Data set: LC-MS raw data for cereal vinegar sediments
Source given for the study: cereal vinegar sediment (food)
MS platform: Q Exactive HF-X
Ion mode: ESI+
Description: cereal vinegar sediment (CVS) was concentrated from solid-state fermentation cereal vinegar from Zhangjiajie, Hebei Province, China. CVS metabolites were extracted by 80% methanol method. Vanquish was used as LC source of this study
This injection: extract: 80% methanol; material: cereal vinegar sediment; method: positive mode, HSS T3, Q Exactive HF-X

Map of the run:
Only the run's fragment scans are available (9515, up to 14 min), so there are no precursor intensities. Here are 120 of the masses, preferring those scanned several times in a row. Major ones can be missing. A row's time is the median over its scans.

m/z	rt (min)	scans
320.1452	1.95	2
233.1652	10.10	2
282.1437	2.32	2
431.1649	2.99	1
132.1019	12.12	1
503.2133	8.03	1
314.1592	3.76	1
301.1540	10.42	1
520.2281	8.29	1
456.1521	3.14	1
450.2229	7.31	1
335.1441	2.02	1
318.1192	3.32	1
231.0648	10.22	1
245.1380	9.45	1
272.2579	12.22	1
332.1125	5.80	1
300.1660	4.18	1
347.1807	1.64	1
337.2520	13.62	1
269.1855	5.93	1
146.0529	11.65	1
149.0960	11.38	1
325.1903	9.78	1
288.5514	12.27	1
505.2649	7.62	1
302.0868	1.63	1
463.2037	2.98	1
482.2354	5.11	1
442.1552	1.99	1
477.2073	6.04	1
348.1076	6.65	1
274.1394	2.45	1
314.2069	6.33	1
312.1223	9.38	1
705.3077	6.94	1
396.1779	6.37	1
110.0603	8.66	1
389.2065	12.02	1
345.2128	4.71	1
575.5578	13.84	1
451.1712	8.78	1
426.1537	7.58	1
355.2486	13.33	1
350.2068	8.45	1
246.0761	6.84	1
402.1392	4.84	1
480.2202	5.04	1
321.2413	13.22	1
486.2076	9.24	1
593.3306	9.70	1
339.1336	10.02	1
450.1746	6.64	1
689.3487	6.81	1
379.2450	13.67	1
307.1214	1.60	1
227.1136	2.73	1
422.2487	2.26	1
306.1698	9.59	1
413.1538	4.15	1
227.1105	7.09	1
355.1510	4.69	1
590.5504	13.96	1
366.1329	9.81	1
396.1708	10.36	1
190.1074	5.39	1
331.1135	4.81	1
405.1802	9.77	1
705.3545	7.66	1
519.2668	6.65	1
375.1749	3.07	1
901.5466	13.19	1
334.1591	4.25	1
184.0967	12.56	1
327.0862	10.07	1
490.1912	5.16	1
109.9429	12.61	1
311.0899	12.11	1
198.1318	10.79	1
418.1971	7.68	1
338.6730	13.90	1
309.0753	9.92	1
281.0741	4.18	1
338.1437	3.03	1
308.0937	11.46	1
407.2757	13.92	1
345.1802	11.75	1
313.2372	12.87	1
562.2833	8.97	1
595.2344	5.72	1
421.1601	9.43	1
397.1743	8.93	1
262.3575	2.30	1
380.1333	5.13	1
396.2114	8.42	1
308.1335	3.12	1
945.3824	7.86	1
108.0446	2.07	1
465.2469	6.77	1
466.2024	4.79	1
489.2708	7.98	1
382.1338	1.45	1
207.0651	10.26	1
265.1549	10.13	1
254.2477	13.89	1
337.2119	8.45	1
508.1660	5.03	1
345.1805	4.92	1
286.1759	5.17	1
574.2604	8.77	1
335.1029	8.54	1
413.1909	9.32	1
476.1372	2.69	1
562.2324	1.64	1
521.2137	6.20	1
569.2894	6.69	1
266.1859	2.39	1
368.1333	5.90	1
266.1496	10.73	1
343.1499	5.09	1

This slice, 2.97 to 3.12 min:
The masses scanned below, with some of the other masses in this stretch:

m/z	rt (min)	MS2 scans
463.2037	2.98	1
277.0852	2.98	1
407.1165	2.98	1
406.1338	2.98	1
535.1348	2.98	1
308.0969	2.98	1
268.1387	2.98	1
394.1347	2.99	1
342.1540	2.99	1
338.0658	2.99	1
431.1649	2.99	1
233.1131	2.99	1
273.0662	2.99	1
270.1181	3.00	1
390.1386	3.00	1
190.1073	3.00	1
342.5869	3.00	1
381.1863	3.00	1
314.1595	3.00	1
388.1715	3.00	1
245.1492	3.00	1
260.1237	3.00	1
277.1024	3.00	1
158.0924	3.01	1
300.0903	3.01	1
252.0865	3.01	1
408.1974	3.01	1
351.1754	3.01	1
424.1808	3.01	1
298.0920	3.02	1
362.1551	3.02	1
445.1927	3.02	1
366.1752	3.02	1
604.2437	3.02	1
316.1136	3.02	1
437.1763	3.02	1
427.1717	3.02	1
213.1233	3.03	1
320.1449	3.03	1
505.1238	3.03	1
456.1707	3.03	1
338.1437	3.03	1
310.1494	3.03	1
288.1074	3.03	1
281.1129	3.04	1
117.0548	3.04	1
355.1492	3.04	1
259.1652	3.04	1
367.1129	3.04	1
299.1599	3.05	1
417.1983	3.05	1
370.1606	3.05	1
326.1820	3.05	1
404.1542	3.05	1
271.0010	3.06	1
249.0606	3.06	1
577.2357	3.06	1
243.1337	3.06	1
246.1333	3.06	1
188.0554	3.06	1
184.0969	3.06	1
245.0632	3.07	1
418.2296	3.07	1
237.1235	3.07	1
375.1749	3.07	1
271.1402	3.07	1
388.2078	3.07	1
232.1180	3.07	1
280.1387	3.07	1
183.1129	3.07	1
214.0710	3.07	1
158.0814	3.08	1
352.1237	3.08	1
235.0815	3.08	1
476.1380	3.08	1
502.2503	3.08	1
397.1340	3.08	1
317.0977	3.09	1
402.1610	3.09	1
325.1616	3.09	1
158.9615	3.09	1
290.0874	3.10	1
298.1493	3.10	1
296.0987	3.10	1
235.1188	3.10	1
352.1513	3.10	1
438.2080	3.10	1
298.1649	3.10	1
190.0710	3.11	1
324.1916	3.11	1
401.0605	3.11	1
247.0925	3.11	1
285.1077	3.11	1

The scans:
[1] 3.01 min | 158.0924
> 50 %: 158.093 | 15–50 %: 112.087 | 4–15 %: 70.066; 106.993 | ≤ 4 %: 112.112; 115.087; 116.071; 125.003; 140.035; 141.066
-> Ion C6H12N3O2+, likely [M+H]+ of C6H11N3O2; structure open. Estimated probability 0.93. Class: Carboxylic acids and derivatives.
Peak assignments:
158.093 precursor
141.066 C6H9N2O2+ (loss of NH3)
116.071 C5H10NO2+ (loss of CH2N2)
115.087 C5H11N2O+ (loss of HNCO)
112.087 C5H10N3+ (loss of CH2O2)
70.066 C4H8N+ (loss of C2H4N2O2)
Ranked candidates for C6H11N3O2 [M+H]+:
NC1=NCCCC(C(=O)O)N1: 0.24
other: 0.76

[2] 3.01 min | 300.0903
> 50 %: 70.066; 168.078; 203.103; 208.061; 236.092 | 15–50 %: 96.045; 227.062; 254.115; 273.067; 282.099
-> Fragments with one fitting formula: 96.045 C5H6NO+, 70.066 C4H8N+. Possible markers: 70.066 (proline immonium). Tentative formulas, best first: C13H18NO5S+ 0.33.

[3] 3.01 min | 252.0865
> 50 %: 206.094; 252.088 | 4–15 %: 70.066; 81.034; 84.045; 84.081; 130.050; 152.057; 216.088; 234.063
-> Ion formula C12H14NO5+; adduct and structure open.

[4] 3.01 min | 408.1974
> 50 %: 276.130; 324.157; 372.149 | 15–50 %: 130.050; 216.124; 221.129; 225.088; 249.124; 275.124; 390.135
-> Fragments with one fitting formula: 130.050 C5H8NO3+.

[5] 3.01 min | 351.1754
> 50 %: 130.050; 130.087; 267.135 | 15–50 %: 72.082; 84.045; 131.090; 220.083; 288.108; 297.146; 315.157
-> Ion C14H27N2O8+, likely [M+H]+ of C14H26N2O8; structure open. Estimated probability 0.85.
Peak assignments:
315.157 C14H23N2O6+ (loss of 2 H2O)
297.146 C14H21N2O5+ (loss of 3 H2O)
288.108 C12H18NO7+
267.135 C13H19N2O4+
220.083 C8H14NO6+
130.087 C6H12NO2+
130.050 C5H8NO3+
84.045 C4H6NO+
72.082 C4H10N+

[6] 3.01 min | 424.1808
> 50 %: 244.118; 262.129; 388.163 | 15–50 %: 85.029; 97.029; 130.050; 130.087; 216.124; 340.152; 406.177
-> Ion formula probably C17H30NO11+. Estimated probability 0.82.
Peak assignments:
388.163 C17H26NO9+ (loss of 2 H2O)
262.129 C11H20NO6+
244.118 C11H18NO5+
216.124 C10H18NO4+
130.087 C6H12NO2+
130.050 C5H8NO3+
97.029 C5H5O2+
85.029 C4H5O2+

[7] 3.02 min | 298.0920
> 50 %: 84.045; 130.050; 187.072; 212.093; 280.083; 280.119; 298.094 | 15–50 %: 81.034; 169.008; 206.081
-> Ion formula probably C13H16NO7+. Estimated probability 0.84.
Peak assignments:
298.094 precursor
280.083 C13H14NO6+ (loss of H2O)
212.093 C10H14NO4+ (loss of C3H2O3)
206.081 C11H12NO3+ (loss of C2H4O4)
130.050 C5H8NO3+
84.045 C4H6NO+
81.034 C5H5O+

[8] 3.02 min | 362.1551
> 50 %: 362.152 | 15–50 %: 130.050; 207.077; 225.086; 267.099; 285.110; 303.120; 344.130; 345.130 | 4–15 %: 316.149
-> Precursor loses NH3 to 345.130. Fragments with one fitting formula: 130.050 C5H8NO3+.

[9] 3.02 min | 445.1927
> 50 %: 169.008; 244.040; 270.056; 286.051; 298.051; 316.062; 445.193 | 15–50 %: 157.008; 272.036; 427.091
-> Unknown.

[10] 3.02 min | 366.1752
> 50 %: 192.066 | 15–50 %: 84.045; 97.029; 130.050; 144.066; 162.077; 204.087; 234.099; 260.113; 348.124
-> Fragments with one fitting formula: 162.077 C6H12NO4+, 144.066 C6H10NO3+, 130.050 C5H8NO3+, 97.029 C5H5O2+, 84.045 C4H6NO+. Possible markers: 84.045 (glutamate or glutamine fragment).

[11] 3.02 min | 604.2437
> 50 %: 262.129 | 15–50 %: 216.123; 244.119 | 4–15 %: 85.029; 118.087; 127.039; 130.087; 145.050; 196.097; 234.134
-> Ion C23H42NO17+, likely [M+H]+ of C23H41NO17; structure open. Estimated probability 0.96.
Peak assignments:
262.129 C11H20NO6+
244.119 C11H18NO5+
216.123 C10H18NO4+
145.050 C6H9O4+
130.087 C6H12NO2+
127.039 C6H7O3+
118.087 C5H12NO2+
85.029 C4H5O2+

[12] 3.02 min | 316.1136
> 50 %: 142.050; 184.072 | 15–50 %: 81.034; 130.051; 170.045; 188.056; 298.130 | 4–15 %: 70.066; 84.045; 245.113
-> Precursor loses C5H8O4 to 184.072. Fragments with one fitting formula: 142.050 C6H8NO3+, 130.051 C5H8NO3+, 84.045 C4H6NO+, 81.034 C5H5O+, 70.066 C4H8N+.

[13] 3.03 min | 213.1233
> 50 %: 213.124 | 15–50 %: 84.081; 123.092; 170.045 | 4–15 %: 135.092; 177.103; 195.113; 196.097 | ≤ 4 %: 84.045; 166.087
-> Ion formula C10H17N2O3+; adduct and structure open. Estimated probability 0.98.
Peak assignments:
213.124 precursor
196.097 C10H14NO3+ (loss of NH3)
195.113 C10H15N2O2+ (loss of H2O)
177.103 C10H13N2O+ (loss of 2 H2O)
166.087 C9H12NO2+ (loss of CH5NO)
135.092 C8H11N2+ (loss of C2H6O3)
123.092 C7H11N2+ (loss of C3H6O3)
84.081 C5H10N+
84.045 C4H6NO+

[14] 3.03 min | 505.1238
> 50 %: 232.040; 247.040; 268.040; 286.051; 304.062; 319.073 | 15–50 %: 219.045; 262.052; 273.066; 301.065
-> Tentative formulas, best first: C26H21N2O9+ 0.33; C18H25N4O11S+ 0.11.

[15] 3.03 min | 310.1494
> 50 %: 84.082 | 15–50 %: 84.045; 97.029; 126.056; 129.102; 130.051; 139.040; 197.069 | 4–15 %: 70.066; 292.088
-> Ion formula probably C12H24NO8+. Estimated probability 0.52.
Peak assignments:
197.069 C9H11NO4+•
139.040 C7H7O3+
130.051 C5H8NO3+
126.056 C6H8NO2+
97.029 C5H5O2+
84.082 C5H10N+
84.045 C4H6NO+
70.066 C4H8N+

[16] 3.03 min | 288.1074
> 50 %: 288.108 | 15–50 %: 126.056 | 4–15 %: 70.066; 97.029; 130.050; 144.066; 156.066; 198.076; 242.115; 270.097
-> Ion formula C12H18NO7+; adduct and structure open. Estimated probability 0.99.
Peak assignments:
288.108 precursor
156.066 C7H10NO3+
144.066 C6H10NO3+
130.050 C5H8NO3+
126.056 C6H8NO2+
97.029 C5H5O2+
70.066 C4H8N+

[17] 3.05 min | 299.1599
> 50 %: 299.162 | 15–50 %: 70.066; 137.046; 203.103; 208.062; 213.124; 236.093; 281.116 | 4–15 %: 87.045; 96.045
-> Ion formula probably C14H23N2O5+. Estimated probability 0.73.
Peak assignments:
299.162 precursor
236.093 C12H14NO4+
213.124 C10H17N2O3+ (loss of C4H6O2)
203.103 C8H15N2O4+ (loss of C6H8O)
96.045 C5H6NO+
87.045 C4H7O2+
70.066 C4H8N+

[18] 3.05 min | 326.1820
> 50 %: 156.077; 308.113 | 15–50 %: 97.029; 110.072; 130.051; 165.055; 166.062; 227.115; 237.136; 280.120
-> Ion formula probably C14H24N5O4+. The call may need more than this one scan. Estimated probability 0.59.
Peak assignments:
237.136 C11H17N4O2+ (loss of C3H7NO2)
227.115 C9H15N4O3+ (loss of C5H9NO)
166.062 C7H8N3O2+
165.055 C9H9O3+
156.077 C6H10N3O2+
130.051 C5H8NO3+
110.072 C5H8N3+
97.029 C5H5O2+
Ranked candidates for C14H23N5O4 [M+H]+:
CC(N)C(=O)NC(Cc1cnc[nH]1)C(=O)NC(C(=O)O)C(C)C: 0.30
other: 0.70

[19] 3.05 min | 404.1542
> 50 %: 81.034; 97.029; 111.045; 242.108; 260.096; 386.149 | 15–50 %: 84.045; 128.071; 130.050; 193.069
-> Fragments with one fitting formula: 130.050 C5H8NO3+, 128.071 C6H10NO2+, 111.045 C6H7O2+, 97.029 C5H5O2+, 84.045 C4H6NO+, 81.034 C5H5O+. Possible markers: 84.045 (glutamate or glutamine fragment).

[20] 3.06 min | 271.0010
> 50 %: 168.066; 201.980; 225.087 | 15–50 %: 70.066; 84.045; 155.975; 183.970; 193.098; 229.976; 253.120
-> Fragments with one fitting formula: 70.066 C4H8N+. Possible markers: 70.066 (proline immonium).

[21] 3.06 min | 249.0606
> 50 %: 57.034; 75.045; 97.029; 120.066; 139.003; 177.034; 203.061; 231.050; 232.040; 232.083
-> Precursor loses H2O to 231.050. Fragments with one fitting formula: 97.029 C5H5O2+, 75.045 C3H7O2+.

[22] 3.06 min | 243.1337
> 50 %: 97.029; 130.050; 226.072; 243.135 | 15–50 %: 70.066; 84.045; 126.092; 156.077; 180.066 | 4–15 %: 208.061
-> Ion formula C11H19N2O4+; adduct and structure open. Estimated probability 0.99. Class: Carboxylic acids and derivatives.
Peak assignments:
243.135 precursor
180.066 C9H10NO3+
130.050 C5H8NO3+
126.092 C7H12NO+
97.029 C5H5O2+
84.045 C4H6NO+
70.066 C4H8N+

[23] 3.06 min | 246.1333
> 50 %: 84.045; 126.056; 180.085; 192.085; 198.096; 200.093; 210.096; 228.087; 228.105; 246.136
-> Ion formula probably C11H20NO5+.

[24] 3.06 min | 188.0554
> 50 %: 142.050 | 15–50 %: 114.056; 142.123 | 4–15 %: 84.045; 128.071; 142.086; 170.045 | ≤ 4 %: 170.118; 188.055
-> Ion formula C7H10NO5+; adduct and structure open. Estimated probability 1.00. Class: Carboxylic acids and derivatives.
Peak assignments:
188.055 precursor
170.045 C7H8NO4+ (loss of H2O)
142.050 C6H8NO3+ (loss of CH2O2)
114.056 C5H8NO2+ (loss of C2H2O3)
84.045 C4H6NO+

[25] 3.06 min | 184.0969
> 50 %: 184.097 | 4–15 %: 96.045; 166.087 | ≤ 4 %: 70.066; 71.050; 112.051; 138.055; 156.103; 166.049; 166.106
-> Ion formula C9H14NO3+; adduct and structure open. Estimated probability 1.00.
Peak assignments:
184.097 precursor
166.087 C9H12NO2+ (loss of H2O)
156.103 C8H14NO2+ (loss of CO)
138.055 C7H8NO2+ (loss of C2H6O)
96.045 C5H6NO+ (loss of C4H8O2)
71.050 C4H7O+
70.066 C4H8N+

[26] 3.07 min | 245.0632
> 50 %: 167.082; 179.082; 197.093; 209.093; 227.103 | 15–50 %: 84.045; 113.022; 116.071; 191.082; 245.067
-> Precursor loses C5H8O4 to 113.022.

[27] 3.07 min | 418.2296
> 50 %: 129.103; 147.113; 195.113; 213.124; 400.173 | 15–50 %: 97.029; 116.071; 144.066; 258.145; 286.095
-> Ion formula probably C17H32N5O7+. Estimated probability 0.64.
Peak assignments:
286.095 C12H16NO7+
258.145 C11H20N3O4+
213.124 C10H17N2O3+
195.113 C10H15N2O2+
147.113 C6H15N2O2+
144.066 C6H10NO3+
129.103 C6H13N2O+
116.071 C5H10NO2+
97.029 C5H5O2+

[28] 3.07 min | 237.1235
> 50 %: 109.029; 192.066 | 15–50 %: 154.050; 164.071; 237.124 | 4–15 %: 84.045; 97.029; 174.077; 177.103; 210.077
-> Ion formula C12H17N2O3+; adduct and structure open. Estimated probability 1.00.
Peak assignments:
237.124 precursor
192.066 C10H10NO3+ (loss of C2H7N)
177.103 C10H13N2O+ (loss of C2H4O2)
164.071 C9H10NO2+ (loss of C3H7NO)
154.050 C7H8NO3+ (loss of C5H9N)
109.029 C6H5O2+
97.029 C5H5O2+
84.045 C4H6NO+

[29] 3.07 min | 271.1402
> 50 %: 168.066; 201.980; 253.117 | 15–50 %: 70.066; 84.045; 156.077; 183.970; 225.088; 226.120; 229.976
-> Precursor loses CH3NO to 226.120. Fragments with one fitting formula: 168.066 C8H10NO3+, 156.077 C6H10N3O2+, 84.045 C4H6NO+, 70.066 C4H8N+. Possible markers: 84.045 (glutamate or glutamine fragment), 70.066 (proline immonium).

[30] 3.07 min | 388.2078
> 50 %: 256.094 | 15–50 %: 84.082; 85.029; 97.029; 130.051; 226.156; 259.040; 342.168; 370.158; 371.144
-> Ion C17H30N3O7+, likely [M+H]+ of C17H29N3O7; structure open. Estimated probability 0.82.
Peak assignments:
342.168 C15H24N3O6+ (loss of C2H6O)
256.094 C10H14N3O5+
226.156 C11H20N3O2+
130.051 C5H8NO3+
97.029 C5H5O2+
85.029 C4H5O2+
84.082 C5H10N+

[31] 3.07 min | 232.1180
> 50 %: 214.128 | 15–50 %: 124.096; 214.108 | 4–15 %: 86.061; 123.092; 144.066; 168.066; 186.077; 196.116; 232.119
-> Ion C10H18NO5+, likely [M+H]+ of C10H17NO5; structure open. Much of the strong signal is not assigned to this ion.

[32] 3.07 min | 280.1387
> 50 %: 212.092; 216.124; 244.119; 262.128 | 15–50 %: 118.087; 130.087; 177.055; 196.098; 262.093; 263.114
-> Ion C11H22NO7+, likely [M+H]+ of C11H21NO7; structure open. Estimated probability 0.98. Class: Carboxylic acids and derivatives.
Peak assignments:
263.114 C11H19O7+ (loss of NH3)
244.119 C11H18NO5+ (loss of 2 H2O)
216.124 C10H18NO4+ (loss of CH2O2 + H2O)
212.092 C10H14NO4+
196.098 C10H14NO3+
177.055 C10H9O3+
130.087 C6H12NO2+
118.087 C5H12NO2+

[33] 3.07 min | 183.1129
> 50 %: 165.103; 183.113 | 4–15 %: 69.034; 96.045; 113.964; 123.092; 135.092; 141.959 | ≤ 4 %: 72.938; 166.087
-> Ion formula C9H15N2O2+; adduct and structure open. Estimated probability 0.97.
Peak assignments:
183.113 precursor
166.087 C9H12NO2+ (loss of NH3)
165.103 C9H13N2O+ (loss of H2O)
135.092 C8H11N2+ (loss of CH4O2)
123.092 C7H11N2+ (loss of C2H4O2)
96.045 C5H6NO+ (loss of C4H9NO)
69.034 C4H5O+

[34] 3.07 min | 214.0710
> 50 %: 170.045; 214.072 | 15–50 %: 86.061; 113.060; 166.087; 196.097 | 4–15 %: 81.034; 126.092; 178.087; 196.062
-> Ion formula C9H12NO5+; adduct and structure open. Estimated probability 0.99.
Peak assignments:
214.072 precursor
196.062 C9H10NO4+ (loss of H2O)
170.045 C7H8NO4+ (loss of C2H4O)
126.092 C7H12NO+ (loss of C2O4)
113.060 C6H9O2+
86.061 C4H8NO+
81.034 C5H5O+

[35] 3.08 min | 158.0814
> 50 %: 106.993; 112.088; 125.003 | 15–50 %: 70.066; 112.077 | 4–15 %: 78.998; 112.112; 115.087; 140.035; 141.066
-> Ion formula probably C7H12NO3+. This scan alone may not settle the call.

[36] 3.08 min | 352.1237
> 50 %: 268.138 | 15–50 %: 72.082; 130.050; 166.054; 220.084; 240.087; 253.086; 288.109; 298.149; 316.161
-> Ion C13H22NO10+, likely [M+H]+ of C13H21NO10; structure open.

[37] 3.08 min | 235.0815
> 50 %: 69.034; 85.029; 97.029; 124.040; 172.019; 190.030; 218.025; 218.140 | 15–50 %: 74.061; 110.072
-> Fragments with one fitting formula: 124.040 C6H6NO2+, 110.072 C5H8N3+, 97.029 C5H5O2+, 85.029 C4H5O2+, 74.061 C3H8NO+, 69.034 C4H5O+. Possible markers: 110.072 (histidine immonium).

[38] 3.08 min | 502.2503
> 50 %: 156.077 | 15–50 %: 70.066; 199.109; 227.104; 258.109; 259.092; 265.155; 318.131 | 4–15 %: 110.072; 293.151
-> Ion C21H36N5O9+, likely [M+H]+ of C21H35N5O9; structure open. Estimated probability 0.97.
Peak assignments:
318.131 C12H20N3O7+
293.151 C15H21N2O4+
265.155 C14H21N2O3+
259.092 C8H13N5O5+•
258.109 C10H16N3O5+
227.104 C10H15N2O4+
199.109 C9H15N2O3+
156.077 C6H10N3O2+
110.072 C5H8N3+
70.066 C4H8N+

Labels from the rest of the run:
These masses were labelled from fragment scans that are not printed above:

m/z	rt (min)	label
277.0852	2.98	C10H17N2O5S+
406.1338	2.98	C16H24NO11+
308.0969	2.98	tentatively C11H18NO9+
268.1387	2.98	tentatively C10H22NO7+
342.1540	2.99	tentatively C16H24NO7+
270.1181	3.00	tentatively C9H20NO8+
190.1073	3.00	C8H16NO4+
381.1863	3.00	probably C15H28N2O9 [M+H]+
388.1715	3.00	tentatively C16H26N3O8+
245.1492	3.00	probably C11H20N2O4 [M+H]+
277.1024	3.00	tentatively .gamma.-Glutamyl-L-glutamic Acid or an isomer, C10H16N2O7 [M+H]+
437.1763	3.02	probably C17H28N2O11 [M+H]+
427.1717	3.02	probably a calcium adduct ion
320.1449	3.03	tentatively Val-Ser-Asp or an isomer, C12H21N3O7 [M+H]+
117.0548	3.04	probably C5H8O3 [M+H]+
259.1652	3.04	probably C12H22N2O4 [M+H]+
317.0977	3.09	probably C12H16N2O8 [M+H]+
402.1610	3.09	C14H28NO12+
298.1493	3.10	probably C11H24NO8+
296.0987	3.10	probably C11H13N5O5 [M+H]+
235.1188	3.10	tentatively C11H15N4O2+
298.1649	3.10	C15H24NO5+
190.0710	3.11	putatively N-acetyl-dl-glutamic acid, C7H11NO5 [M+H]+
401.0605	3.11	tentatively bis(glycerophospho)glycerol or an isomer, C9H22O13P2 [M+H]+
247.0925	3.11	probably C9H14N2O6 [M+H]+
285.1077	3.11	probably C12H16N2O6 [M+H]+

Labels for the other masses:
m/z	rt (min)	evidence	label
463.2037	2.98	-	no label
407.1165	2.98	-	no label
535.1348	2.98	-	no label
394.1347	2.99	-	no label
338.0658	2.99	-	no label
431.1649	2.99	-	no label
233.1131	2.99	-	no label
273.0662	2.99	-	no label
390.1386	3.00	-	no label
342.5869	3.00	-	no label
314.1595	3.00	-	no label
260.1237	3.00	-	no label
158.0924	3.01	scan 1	probably C6H11N3O2 [M+H]+
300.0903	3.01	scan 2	no label
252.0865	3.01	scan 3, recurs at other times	probably C12H14NO5+ (perhaps background, or a peak's tail)
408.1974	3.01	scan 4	no label
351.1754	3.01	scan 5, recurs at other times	probably C14H26N2O8 [M+H]+ (perhaps background, or a peak's tail)
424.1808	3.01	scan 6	tentatively C17H30NO11+
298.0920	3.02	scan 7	tentatively C13H16NO7+
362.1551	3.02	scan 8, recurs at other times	no label (perhaps background, or a peak's tail)
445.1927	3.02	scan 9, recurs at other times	no label (perhaps background, or a peak's tail)
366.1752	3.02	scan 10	no label
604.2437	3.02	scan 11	probably C23H41NO17 [M+H]+
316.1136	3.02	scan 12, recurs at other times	no label (perhaps background, or a peak's tail)
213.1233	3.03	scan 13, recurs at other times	C10H17N2O3+ (perhaps background, or a peak's tail)
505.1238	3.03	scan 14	no label
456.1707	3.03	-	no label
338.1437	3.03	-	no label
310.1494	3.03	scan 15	tentatively C12H24NO8+
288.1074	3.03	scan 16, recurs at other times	C12H18NO7+ (perhaps background, or a peak's tail)
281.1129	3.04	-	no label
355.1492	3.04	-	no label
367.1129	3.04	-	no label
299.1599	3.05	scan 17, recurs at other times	tentatively C14H23N2O5+ (perhaps background, or a peak's tail)
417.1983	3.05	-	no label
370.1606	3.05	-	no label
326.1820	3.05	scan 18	tentatively C14H24N5O4+
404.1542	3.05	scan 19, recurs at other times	no label (perhaps background, or a peak's tail)
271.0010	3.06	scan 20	no label
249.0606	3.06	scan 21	no label
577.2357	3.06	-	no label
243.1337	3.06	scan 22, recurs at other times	C11H19N2O4+ (perhaps background, or a peak's tail)
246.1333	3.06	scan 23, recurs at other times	tentatively C11H20NO5+ (perhaps background, or a peak's tail)
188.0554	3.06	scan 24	C7H10NO5+
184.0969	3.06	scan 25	C9H14NO3+
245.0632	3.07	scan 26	no label
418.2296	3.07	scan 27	tentatively C17H32N5O7+
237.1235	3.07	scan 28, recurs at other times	C12H17N2O3+ (perhaps background, or a peak's tail)
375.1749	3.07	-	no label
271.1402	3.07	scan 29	no label
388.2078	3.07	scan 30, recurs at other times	probably C17H29N3O7 [M+H]+ (perhaps background, or a peak's tail)
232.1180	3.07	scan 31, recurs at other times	probably C10H17NO5 [M+H]+ (the spectrum may be mixed) (perhaps background, or a peak's tail)
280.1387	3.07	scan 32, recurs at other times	probably C11H21NO7 [M+H]+ (perhaps background, or a peak's tail)
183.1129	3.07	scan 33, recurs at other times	C9H15N2O2+ (perhaps background, or a peak's tail)
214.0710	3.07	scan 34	C9H12NO5+
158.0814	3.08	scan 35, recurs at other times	tentatively C7H12NO3+ (perhaps background, or a peak's tail)
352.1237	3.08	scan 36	probably C13H21NO10 [M+H]+
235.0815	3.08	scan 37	no label
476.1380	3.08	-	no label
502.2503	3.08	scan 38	probably C21H35N5O9 [M+H]+
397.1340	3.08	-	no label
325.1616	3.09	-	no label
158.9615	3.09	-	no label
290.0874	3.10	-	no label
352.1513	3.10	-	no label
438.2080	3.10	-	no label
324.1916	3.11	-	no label